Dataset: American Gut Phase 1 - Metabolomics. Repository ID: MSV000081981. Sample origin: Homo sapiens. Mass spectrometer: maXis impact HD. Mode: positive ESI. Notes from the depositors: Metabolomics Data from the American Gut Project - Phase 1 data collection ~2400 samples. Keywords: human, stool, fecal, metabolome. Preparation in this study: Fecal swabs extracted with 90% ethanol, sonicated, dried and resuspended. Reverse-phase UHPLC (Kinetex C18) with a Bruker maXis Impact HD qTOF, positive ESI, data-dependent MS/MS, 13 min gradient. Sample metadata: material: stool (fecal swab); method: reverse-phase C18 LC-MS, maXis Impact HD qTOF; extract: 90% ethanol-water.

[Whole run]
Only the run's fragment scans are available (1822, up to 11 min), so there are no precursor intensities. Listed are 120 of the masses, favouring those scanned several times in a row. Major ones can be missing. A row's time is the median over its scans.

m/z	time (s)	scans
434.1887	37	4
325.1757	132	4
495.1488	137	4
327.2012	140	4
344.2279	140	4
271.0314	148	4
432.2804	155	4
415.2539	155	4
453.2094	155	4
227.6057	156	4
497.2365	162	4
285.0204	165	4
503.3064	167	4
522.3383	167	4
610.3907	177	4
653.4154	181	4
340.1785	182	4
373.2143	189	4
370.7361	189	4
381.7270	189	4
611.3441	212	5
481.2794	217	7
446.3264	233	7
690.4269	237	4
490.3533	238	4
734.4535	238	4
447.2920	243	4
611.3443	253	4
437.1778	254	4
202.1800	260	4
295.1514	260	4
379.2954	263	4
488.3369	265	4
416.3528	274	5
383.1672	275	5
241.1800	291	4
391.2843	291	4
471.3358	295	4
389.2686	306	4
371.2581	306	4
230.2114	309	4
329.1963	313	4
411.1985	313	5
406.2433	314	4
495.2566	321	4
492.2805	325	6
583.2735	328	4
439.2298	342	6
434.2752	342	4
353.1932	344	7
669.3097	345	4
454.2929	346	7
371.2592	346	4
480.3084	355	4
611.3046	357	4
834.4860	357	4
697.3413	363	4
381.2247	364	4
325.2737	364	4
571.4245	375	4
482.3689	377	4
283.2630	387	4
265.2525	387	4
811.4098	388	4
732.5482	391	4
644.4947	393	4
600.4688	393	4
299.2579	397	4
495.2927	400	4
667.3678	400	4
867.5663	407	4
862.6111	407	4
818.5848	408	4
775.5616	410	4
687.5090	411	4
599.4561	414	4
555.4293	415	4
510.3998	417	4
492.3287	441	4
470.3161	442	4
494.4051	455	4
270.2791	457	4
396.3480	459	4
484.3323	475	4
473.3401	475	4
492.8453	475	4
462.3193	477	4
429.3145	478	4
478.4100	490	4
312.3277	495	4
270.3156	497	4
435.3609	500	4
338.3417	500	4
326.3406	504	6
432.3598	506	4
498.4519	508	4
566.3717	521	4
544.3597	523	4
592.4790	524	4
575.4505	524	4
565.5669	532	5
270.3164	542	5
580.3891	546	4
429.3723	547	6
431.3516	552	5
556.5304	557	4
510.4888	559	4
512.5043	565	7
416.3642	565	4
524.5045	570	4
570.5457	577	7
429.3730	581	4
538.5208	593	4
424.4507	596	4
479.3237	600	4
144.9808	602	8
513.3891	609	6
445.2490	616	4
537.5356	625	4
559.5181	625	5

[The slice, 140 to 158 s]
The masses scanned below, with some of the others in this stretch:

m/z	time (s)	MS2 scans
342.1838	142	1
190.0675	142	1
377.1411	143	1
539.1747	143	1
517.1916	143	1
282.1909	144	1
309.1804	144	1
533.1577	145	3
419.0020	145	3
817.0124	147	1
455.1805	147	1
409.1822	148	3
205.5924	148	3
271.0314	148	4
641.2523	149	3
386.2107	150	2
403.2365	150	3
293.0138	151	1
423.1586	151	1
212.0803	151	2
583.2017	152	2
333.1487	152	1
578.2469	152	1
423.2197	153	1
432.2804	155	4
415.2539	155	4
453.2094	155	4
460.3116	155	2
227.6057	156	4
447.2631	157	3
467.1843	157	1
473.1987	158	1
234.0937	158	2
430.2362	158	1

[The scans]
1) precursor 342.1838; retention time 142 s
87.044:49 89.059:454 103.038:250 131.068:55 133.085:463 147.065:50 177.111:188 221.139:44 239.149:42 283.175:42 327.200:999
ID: Likely magnesium adduct ion: MgC18H28N3S+. (p = 0.64)

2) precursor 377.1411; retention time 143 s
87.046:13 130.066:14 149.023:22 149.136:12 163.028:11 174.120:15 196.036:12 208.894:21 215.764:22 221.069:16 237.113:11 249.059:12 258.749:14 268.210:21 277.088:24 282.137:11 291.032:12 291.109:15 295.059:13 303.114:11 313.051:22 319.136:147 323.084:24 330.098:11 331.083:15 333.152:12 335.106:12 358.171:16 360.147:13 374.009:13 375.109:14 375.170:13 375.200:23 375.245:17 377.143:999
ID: Ion formula probably C14H26NaO10+. This scan alone may not settle the call.

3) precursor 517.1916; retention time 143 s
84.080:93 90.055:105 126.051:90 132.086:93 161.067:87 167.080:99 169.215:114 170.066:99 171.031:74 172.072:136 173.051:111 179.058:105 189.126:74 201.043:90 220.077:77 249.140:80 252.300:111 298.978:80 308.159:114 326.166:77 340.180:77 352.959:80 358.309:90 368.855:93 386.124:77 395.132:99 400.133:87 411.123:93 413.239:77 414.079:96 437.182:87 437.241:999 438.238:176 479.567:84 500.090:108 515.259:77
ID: Ion formula probably C18H38NaO13S+. Another ion of the same compound would help confirm this. Some main peaks are unassigned, so the spectrum may be mixed.

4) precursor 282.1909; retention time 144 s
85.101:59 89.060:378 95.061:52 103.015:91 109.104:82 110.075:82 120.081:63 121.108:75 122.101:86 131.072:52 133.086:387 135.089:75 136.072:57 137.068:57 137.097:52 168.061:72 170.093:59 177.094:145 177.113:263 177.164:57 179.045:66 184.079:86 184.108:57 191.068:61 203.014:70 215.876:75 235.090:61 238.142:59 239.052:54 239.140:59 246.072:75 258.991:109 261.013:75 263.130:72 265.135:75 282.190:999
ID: Ion formula probably C12H28NO6+.

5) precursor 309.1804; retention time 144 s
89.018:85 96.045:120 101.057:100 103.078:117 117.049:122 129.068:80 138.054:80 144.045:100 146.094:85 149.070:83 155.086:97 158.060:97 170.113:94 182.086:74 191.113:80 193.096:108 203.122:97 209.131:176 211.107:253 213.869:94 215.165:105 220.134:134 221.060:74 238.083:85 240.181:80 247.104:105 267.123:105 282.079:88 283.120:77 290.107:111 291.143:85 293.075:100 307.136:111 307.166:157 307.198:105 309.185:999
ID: Candidate ion formulas, none certain: C16H25N2O4+ 0.13. By mass alone: 96.045 C5H6NO+.

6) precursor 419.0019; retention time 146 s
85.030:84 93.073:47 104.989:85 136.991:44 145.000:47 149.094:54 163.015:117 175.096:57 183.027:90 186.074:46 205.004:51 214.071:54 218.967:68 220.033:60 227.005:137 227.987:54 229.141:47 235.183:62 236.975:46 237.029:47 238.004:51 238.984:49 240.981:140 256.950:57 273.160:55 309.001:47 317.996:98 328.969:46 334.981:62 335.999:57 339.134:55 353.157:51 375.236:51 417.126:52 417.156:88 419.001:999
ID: Ion formula probably C12H19Cl3NaO8+. This scan alone may not settle the call.

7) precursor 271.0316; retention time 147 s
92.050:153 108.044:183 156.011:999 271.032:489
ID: Level 2: sulfamethizole | C9H10N4O2S2 | [M+H]+ | Cc1nnc(NS(=O)(=O)c2ccc(N)cc2)s1 Regioisomers cannot be ruled out by MS2.

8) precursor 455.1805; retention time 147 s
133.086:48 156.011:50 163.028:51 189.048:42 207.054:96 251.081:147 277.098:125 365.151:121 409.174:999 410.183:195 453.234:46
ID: Reads as metal adduct ion. (p = 0.56)

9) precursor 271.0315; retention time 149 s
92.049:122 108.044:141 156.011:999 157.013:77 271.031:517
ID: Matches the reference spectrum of sulfamethizole. Formula C9H10N4O2S2, ion [M+H]+, structure c1cc(S(=O)(=O)Nc2nnc(C)s2)ccc1N.

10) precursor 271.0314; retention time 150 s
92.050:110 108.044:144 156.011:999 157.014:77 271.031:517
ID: [M+H]+ of sulfamethizole (C9H10N4O2S2); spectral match. Cc1nnc(NS(=O)(=O)c2ccc(N)cc2)s1

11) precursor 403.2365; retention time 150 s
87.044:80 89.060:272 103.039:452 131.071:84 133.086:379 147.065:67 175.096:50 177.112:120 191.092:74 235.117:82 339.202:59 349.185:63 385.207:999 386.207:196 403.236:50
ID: Likely magnesium adduct ion: MgC14H36N4O6Na+. (p = 0.73)

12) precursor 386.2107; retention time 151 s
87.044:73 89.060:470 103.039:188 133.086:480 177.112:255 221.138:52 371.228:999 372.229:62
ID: Likely magnesium adduct ion: MgC13H34N2O9+. (p = 0.74)

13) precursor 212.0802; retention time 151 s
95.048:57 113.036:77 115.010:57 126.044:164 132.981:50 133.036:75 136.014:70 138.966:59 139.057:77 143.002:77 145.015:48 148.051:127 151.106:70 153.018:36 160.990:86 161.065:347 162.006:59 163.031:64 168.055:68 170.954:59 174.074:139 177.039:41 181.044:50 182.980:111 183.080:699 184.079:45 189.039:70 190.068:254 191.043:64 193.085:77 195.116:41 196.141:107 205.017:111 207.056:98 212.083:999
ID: Ion formula probably C12H10N3O+. This scan alone may not settle the call.

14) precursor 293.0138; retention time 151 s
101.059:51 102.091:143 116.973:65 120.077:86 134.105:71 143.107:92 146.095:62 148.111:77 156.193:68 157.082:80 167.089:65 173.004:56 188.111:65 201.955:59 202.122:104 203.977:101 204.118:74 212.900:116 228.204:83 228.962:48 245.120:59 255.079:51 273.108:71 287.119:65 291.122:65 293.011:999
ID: Elutes with scan 7, and together they fit one molecule, C9H10N4O2S2, as [M+H]+ there and [M+Na]+ here. The ion is then C9H10N4NaO2S2+.

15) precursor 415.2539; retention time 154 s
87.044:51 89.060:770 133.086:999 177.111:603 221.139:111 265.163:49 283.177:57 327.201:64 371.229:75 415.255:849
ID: [M+H]+ of Nonaethylene glycol (C18H38O10); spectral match. OCCOCCOCCOCCOCCOCCOCCOCCOCCO Stereochemistry is not determined.

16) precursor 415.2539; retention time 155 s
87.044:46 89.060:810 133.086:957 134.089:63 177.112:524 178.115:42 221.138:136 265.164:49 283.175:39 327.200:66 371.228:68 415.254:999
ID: [M+H]+ of Nonaethylene glycol (C18H38O10); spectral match. OCCOCCOCCOCCOCCOCCOCCOCCOCCO

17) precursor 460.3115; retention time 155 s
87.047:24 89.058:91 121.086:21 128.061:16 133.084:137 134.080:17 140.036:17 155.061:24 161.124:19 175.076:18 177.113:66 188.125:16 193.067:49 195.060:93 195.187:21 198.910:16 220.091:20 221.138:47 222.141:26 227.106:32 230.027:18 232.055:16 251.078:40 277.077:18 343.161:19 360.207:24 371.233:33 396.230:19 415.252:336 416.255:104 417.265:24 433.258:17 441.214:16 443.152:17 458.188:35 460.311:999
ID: Neutral losses: C2H7N to 415.252. By mass alone: 134.080 C5H12NO3+, 121.086 C5H13O3+.

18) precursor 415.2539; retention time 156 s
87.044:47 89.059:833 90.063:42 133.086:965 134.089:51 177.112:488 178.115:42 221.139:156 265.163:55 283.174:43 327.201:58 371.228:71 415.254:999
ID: [M+H]+, C18H38O10, OCCOCCOCCOCCOCCOCCOCCOCCOCCO, Nonaethylene glycol [level 2]

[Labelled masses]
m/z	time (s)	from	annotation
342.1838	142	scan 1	probably a magnesium adduct ion, in a PEG-type series, so probably a contaminant
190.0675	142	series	probably an ethoxylated polymer, in a series 44.026 Da apart in neutral mass
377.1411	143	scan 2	tentatively C14H26NaO10+
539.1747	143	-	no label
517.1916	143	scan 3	tentatively C18H38NaO13S+ (the spectrum may be mixed)
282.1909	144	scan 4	tentatively C12H28NO6+
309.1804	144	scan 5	no label
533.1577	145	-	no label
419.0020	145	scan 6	tentatively C12H19Cl3NaO8+
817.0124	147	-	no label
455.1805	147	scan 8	probably a metal adduct ion
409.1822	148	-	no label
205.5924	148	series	probably an ethoxylated polymer, in a series 44.026 Da apart in neutral mass
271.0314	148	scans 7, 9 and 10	putatively sulfamethizole, C9H10N4O2S2 [M+H]+, often an added standard
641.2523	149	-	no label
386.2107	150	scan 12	probably a magnesium adduct ion, in a PEG-type series, so probably a contaminant
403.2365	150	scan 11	probably a magnesium adduct ion
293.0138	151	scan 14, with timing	probably [M+Na]+ of the molecule that gives 271.0314 (putatively sulfamethizole), often an added standard
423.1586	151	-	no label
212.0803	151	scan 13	tentatively C12H10N3O+
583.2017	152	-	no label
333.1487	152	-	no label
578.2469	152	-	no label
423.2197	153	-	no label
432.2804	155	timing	probably [M+NH4]+ of the molecule that gives 415.2539 (putatively Nonaethylene glycol), usually a lab contaminant
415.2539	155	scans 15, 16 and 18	putatively Nonaethylene glycol, C18H38O10 [M+H]+, usually a lab contaminant
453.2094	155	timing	probably [M+K]+ of the molecule that gives 415.2539 (putatively Nonaethylene glycol), usually a lab contaminant
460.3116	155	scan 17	no label
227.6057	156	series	probably an ethoxylated polymer, in a series 44.026 Da apart in neutral mass
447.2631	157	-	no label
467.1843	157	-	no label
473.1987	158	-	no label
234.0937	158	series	probably an ethoxylated polymer, in a series 44.026 Da apart in neutral mass
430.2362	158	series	probably an ethoxylated polymer, in a series 44.026 Da apart in neutral mass

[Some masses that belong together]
- At 148 s, 2 masses probably come from one molecule, putatively sulfamethizole (C9H10N4O2S2), often an added standard: 271.0314 [M+H]+ and 293.0138 [M+Na]+.
- At 155 s, 3 masses probably come from one molecule, putatively Nonaethylene glycol (C18H38O10), usually a lab contaminant: 415.2539 [M+H]+, 432.2804 [M+NH4]+ and 453.2094 [M+K]+.